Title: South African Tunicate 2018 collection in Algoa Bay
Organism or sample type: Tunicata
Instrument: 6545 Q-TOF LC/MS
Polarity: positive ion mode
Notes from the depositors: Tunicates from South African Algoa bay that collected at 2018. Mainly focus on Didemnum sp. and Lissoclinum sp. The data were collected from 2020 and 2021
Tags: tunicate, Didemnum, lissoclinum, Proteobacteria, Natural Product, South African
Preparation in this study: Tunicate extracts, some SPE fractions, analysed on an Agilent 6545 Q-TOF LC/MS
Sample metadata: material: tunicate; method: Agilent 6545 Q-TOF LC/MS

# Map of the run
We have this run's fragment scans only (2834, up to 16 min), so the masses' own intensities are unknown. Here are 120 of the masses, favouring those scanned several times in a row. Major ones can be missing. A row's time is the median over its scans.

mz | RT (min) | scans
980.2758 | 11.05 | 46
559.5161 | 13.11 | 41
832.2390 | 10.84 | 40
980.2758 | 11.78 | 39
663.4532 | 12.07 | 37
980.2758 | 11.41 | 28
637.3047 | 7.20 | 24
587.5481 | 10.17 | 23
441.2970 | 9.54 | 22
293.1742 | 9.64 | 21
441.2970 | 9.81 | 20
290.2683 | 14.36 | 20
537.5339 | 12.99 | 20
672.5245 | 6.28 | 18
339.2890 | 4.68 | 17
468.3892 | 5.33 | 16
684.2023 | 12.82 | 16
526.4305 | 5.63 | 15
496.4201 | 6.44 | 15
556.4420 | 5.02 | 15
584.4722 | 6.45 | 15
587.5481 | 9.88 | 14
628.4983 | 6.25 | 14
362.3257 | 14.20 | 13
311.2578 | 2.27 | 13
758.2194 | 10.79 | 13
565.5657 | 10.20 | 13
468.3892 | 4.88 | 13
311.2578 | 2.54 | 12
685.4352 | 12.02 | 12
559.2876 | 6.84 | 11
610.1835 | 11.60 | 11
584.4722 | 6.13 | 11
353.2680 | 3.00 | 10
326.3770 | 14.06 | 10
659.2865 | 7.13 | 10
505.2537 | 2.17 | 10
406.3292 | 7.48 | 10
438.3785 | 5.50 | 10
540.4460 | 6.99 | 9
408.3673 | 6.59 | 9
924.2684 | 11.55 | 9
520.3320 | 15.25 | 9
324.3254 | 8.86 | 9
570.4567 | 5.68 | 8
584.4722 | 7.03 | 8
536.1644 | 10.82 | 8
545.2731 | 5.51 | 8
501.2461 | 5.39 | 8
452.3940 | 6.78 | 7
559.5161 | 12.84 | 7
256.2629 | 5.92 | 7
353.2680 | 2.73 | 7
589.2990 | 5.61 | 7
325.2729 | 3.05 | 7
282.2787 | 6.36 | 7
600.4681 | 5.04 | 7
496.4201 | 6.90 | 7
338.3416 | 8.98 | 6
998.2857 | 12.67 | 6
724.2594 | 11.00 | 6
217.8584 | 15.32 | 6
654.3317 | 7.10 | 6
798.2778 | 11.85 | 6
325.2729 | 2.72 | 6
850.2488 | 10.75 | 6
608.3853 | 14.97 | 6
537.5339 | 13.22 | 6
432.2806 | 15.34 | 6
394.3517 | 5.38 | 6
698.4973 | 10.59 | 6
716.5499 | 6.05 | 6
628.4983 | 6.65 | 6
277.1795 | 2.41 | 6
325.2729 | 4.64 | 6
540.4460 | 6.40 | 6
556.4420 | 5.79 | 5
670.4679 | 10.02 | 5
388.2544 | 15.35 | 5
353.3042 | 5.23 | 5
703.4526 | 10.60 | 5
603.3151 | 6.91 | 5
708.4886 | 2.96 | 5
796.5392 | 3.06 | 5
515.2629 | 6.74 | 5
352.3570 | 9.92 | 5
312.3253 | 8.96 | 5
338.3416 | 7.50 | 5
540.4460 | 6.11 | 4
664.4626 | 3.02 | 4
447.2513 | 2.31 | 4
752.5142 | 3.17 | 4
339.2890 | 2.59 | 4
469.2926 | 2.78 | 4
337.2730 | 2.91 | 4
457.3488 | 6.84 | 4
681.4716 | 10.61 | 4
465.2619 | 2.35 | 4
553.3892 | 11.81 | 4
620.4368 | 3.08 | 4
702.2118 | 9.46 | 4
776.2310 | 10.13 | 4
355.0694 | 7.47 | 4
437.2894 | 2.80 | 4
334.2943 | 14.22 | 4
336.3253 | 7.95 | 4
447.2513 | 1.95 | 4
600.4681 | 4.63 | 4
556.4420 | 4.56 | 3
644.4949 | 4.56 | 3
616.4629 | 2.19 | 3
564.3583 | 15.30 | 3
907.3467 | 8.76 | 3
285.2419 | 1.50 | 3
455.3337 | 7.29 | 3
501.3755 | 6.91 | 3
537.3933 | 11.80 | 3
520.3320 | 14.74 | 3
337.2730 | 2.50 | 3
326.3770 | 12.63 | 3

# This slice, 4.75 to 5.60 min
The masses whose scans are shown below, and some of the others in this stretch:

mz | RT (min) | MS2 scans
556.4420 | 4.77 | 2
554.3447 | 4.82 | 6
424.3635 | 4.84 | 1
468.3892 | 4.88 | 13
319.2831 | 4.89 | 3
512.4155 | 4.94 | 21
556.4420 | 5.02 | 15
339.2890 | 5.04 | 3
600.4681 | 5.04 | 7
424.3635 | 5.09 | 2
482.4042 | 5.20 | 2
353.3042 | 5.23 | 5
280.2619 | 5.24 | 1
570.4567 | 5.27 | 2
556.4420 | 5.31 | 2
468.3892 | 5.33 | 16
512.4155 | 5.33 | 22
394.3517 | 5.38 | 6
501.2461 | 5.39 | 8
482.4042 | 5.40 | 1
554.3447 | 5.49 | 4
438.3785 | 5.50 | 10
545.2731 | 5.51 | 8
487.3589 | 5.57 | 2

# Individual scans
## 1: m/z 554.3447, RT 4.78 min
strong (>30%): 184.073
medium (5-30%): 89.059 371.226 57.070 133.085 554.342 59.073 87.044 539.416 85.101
Ion formula probably C26H53NO9P+. Estimated probability 0.59. Class: Glycerophospholipids.
Ranked candidates for C26H52NO9P [M+H]+: CC(=O)OC(COCCCCCCCCCCCCCCCC(=O)O)COP(=O)([O-])OCC[N+](C)(C)C: 10%; none of these: 90%
Peaks: 57.070 = C4H9+; 85.101 = C6H13+; 87.044 = C4H7O2+; 89.059 = C4H9O2+; 133.085 = C6H13O3+; 184.073 = C5H15NO4P+; 554.342 = C26H53NO9P+ precursor

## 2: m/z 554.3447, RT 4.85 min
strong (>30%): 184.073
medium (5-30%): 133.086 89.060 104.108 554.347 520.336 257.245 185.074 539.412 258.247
C26H53NO9P+; most likely C26H52NO9P as [M+H]+. No structure assigned. Estimated probability 0.98. Class: Glycerophospholipids.
Ranked candidates for C26H52NO9P [M+H]+: CC(=O)OC(COCCCCCCCCCCCCCCCC(=O)O)COP(=O)([O-])OCC[N+](C)(C)C: 38%; none of these: 62%
Peaks: 89.060 = C4H9O2+; 133.086 = C6H13O3+; 184.073 = C5H15NO4P+; 554.347 = C26H53NO9P+ precursor

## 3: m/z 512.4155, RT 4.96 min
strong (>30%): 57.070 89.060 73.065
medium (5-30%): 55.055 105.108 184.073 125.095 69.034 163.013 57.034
C26H58NO8+; most likely C26H54O8 as [M+NH4]+. No structure assigned. Estimated probability 0.74.
Ranked candidates for C26H54O8 [M+NH4]+: Dodecylheptaglycol, CCCCCCCCCCCCOCCOCCOCCOCCOCCOCCOCCO: 38%; CCCCCCCCOCCOCCOCCOCCOCCOCCOCCOCCCC: 9%; CCCCCCCCCCCC(O)OCCOCCOCCOCCOCCOCCOCC: 3%; none of these: 50%
Peaks: 55.055 = C4H7+; 57.034 = C3H5O+; 57.070 = C4H9+; 69.034 = C4H5O+; 73.065 = C4H9O+; 89.060 = C4H9O2+; 125.095 = C8H13O+

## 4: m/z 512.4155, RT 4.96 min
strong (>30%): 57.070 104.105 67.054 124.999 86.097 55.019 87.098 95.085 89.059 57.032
The ion is C26H58NO8+. This scan alone may not settle the call.

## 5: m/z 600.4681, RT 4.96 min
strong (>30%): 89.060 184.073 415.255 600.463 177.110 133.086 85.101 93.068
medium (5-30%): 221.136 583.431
Fragments with one fitting formula: 89.060 C4H9O2+, 85.101 C6H13+. Commonly read as 89.060 (polyethylene glycol unit), though other structures fit.

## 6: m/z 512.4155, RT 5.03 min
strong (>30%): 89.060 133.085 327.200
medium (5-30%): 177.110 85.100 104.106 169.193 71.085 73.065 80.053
The ion is C26H58NO8+. Estimated probability 0.95.
Peaks: 71.085 = C5H11+; 73.065 = C4H9O+; 85.100 = C6H13+; 89.060 = C4H9O2+; 133.085 = C6H13O3+; 327.200 = C14H31O8+

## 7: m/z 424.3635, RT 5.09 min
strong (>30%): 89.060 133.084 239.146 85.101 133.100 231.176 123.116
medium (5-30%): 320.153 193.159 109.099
[M+NH4]+ of C22H46O6; a weak lead is Laureth-5, CCCCCCCCCCCCOCCOCCOCCOCCOCCO or something close to it. Some main peaks are unassigned, so the spectrum may be mixed.

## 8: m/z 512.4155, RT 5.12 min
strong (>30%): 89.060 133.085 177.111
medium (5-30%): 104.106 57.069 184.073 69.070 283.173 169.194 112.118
The ion is C26H58NO8+. Estimated probability 0.97.
Peaks: 57.069 = C4H9+; 69.070 = C5H9+; 89.060 = C4H9O2+; 133.085 = C6H13O3+; 169.194 = C12H25+; 177.111 = C8H17O4+; 283.173 = C12H27O7+

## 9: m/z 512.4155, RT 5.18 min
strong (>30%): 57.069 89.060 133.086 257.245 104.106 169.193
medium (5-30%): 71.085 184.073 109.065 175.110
The ion is C26H58NO8+. Estimated probability 0.93.
Ranked candidates for C26H54O8 [M+NH4]+: Dodecylheptaglycol, CCCCCCCCCCCCOCCOCCOCCOCCOCCOCCOCCO: 38%; CCCCCCCCOCCOCCOCCOCCOCCOCCOCCOCCCC: 6%; none of these: 56%
Peaks: 57.069 = C4H9+; 71.085 = C5H11+; 89.060 = C4H9O2+; 109.065 = C7H9O+; 133.086 = C6H13O3+

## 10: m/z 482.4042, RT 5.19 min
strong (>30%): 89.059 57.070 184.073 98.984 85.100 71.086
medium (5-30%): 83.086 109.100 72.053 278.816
Fragments with one fitting formula: 89.059 C4H9O2+, 85.100 C6H13+, 83.086 C6H11+, 71.086 C5H11+, 57.070 C4H9+. Commonly read as 89.059 (polyethylene glycol unit), though other structures fit.

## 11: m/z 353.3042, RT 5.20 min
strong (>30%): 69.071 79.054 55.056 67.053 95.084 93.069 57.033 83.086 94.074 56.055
The ion is C22H41O3+. Estimated probability 0.92.
Peaks: 57.033 = C3H5O+; 67.053 = C5H7+; 69.071 = C5H9+; 79.054 = C6H7+; 83.086 = C6H11+; 93.069 = C7H9+

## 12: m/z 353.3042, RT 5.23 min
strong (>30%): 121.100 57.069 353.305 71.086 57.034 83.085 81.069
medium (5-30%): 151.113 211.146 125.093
Fragments with one fitting formula: 121.100 C9H13+, 83.085 C6H11+, 71.086 C5H11+, 57.069 C4H9+, 57.034 C3H5O+.

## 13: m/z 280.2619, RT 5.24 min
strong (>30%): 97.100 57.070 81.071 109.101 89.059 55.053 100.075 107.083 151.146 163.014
The ion is C18H34NO+. This scan alone may not settle the call.

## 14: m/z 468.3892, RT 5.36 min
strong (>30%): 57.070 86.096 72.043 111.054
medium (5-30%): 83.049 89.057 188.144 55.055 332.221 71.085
Ion formula probably C24H54NO7+. This scan alone may not settle the call. Estimated probability 0.72.
Peaks: 55.055 = C4H7+; 57.070 = C4H9+; 71.085 = C5H11+; 83.049 = C5H7O+; 188.144 = C13H18N+

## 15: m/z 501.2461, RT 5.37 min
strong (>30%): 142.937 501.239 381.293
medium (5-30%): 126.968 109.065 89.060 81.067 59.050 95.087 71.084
Fragments with one fitting formula: 89.060 C4H9O2+, 59.050 C3H7O+. Commonly read as 89.060 (polyethylene glycol unit), though other structures fit.

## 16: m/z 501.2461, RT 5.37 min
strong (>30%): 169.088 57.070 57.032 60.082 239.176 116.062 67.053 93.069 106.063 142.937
Ion formula probably C26H38NaO8+. This scan alone may not settle the call.

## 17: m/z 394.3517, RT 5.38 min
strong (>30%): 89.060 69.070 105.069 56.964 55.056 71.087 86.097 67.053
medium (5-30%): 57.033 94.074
The ion is C21H48NO5+. This scan alone may not settle the call.

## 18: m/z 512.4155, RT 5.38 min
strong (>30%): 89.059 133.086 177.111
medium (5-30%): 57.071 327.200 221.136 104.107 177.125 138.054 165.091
[M+NH4]+ of C26H54O8; probably Dodecylheptaglycol, CCCCCCCCCCCCOCCOCCOCCOCCOCCOCCOCCO or a near isomer. Estimated probability 0.71. Class: Organooxygen compounds.
Peaks: 57.071 = C4H9+; 89.059 = C4H9O2+; 133.086 = C6H13O3+; 165.091 = C10H13O2+; 177.111 = C8H17O4+; 327.200 = C14H31O8+

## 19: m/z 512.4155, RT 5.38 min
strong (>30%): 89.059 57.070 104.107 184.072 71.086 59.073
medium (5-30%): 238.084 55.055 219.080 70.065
Fragments with one fitting formula: 104.107 C5H14NO+, 89.059 C4H9O2+, 71.086 C5H11+, 70.065 C4H8N+, 57.070 C4H9+, 55.055 C4H7+. Commonly read as 104.107 (choline), 89.059 (polyethylene glycol unit), 70.065 (proline immonium), though other structures fit.

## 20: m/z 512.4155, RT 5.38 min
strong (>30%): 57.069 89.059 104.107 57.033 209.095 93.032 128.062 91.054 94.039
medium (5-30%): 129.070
The ion is C26H58NO8+. Estimated probability 0.97. Class: Organooxygen compounds. This scan alone may not settle the call.
Peaks: 57.033 = C3H5O+; 57.069 = C4H9+; 89.059 = C4H9O2+; 91.054 = C7H7+; 93.032 = C6H5O+; 128.062 = C10H8+•; 129.070 = C10H9+

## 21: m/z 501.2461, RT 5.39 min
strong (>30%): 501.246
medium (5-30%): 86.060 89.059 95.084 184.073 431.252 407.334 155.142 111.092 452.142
Fragments with one fitting formula: 111.092 C6H11N2+, 89.059 C4H9O2+, 86.060 C4H8NO+. Commonly read as 89.059 (polyethylene glycol unit), though other structures fit.

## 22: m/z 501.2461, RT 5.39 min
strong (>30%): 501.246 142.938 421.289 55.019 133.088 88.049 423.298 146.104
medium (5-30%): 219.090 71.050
Ion formula probably C24H33N6O6+.

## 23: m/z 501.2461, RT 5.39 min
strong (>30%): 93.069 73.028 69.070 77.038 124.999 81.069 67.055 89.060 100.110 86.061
Fragments with one fitting formula: 93.069 C7H9+, 89.060 C4H9O2+, 86.061 C4H8NO+, 81.069 C6H9+, 77.038 C6H5+, 73.028 C3H5O2+, 69.070 C5H9+, 67.055 C5H7+. Commonly read as 89.060 (polyethylene glycol unit), though other structures fit.

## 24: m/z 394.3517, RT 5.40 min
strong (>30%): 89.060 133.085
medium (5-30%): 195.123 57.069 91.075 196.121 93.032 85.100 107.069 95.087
C21H48NO5+; most likely C21H44O5 as [M+NH4]+. No structure assigned. Estimated probability 0.91. Class: Organooxygen compounds. This scan alone may not settle the call.
Ranked candidates for C21H44O5 [M+NH4]+: 2-[2-[2-(2-tridecoxyethoxy)ethoxy]ethoxy]ethanol, CCCCCCCCCCCCCOCCOCCOCCOCCO: 12%; 2-[2-[2-(2-tridecan-7-yloxyethoxy)ethoxy]ethoxy]ethanol, CCCCCCC(CCCCCC)OCCOCCOCCOCCO: 6%; CCCCCCCCCCCC(C)OCCOCCOCCOCCO (in silico): 4%; none of these: 78%
Peaks: 57.069 = C4H9+; 91.075 = C4H11O2+; 195.123 = C8H19O5+

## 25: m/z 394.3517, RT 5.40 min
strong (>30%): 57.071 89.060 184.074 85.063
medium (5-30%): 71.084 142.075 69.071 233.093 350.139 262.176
Fragments with one fitting formula: 89.060 C4H9O2+, 69.071 C5H9+, 57.071 C4H9+. Commonly read as 89.060 (polyethylene glycol unit), though other structures fit.

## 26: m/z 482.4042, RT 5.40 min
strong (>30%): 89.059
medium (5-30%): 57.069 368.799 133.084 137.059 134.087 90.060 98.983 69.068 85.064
C25H56NO7+; most likely C25H52O7 as [M+NH4]+. No structure assigned. Estimated probability 0.89. Class: Organooxygen compounds. This scan alone may not settle the call.
Ranked candidates for C25H52O7 [M+NH4]+: CCCCCCCCCCCCCOCCOCCOCCOCCOCCOCCO: 34%; none of these: 66%
Peaks: 57.069 = C4H9+; 85.064 = C5H9O+; 137.059 = C8H9O2+

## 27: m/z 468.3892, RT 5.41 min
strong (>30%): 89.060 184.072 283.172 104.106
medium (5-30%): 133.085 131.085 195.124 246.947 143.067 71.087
Fragments with one fitting formula: 131.085 C10H11+, 89.060 C4H9O2+. Commonly read as 89.060 (polyethylene glycol unit), though other structures fit.

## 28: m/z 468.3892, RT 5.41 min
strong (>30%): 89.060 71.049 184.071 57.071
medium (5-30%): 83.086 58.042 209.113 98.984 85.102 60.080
Fragments with one fitting formula: 89.060 C4H9O2+, 85.102 C6H13+, 83.086 C6H11+, 60.080 C3H10N+. Commonly read as 89.060 (polyethylene glycol unit), though other structures fit.

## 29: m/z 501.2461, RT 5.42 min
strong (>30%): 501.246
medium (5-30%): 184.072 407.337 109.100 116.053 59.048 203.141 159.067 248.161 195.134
Fragments with one fitting formula: 109.100 C8H13+.

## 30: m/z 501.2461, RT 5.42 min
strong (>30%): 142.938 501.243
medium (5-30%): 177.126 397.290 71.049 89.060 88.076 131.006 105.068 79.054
Ion formula probably C26H38NaO8+. This scan alone may not settle the call.

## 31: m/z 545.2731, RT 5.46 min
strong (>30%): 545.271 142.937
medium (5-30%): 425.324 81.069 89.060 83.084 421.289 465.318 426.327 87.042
Mass differences fit SO3 to 465.318. Fragments with one fitting formula: 89.060 C4H9O2+, 81.069 C6H9+. Commonly read as 89.060 (polyethylene glycol unit), though other structures fit.

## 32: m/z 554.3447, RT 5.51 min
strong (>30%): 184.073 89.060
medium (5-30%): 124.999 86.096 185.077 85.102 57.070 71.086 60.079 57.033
Tentatively the lipid PC 18:0;O (C26H52NO9P, [M+H]+). Estimated probability 0.74.
Peaks: 57.033 = C3H5O+; 57.070 = C4H9+; 71.086 = C5H11+; 85.102 = C6H13+; 86.096 = C5H12N+; 89.060 = C4H9O2+; 124.999 = C2H6O4P+; 184.073 = C5H15NO4P+

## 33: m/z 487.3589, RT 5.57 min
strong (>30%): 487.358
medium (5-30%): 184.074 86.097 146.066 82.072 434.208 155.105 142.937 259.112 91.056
Fragments with one fitting formula: 86.097 C5H12N+.

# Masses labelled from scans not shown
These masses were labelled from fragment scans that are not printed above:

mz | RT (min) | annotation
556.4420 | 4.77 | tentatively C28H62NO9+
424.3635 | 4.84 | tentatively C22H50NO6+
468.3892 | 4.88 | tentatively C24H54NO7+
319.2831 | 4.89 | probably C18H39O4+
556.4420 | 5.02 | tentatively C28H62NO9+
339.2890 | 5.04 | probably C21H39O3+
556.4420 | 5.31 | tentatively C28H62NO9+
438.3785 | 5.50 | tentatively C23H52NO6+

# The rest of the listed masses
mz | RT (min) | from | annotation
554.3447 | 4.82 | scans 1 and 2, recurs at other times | probably C26H52NO9P [M+H]+ (perhaps background, or a peak's tail)
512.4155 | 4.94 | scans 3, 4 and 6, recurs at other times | probably C26H54O8 [M+NH4]+ (perhaps background, or a peak's tail)
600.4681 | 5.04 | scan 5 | unknown
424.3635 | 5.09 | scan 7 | tentatively Laureth-5 or an isomer, C22H46O6 [M+NH4]+ (the spectrum may be mixed), usually a lab contaminant
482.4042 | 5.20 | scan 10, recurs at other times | unknown (perhaps background, or a peak's tail)
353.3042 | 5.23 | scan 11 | C22H41O3+
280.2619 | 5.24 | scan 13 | probably C18H34NO+
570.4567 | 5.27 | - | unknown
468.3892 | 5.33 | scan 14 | tentatively C24H54NO7+
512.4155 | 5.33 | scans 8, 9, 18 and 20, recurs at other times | likely Dodecylheptaglycol or an isomer, C26H54O8 [M+NH4]+, usually a lab contaminant (perhaps background, or a peak's tail)
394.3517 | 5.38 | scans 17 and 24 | probably C21H44O5 [M+NH4]+
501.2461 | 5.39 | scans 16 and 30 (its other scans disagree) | tentatively C26H38NaO8+
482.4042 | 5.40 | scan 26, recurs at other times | probably C25H52O7 [M+NH4]+ (perhaps background, or a peak's tail)
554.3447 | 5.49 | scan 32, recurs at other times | tentatively PC 18:0;O, C26H52NO9P [M+H]+ (perhaps background, or a peak's tail)
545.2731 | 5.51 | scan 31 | unknown
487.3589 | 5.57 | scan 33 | unknown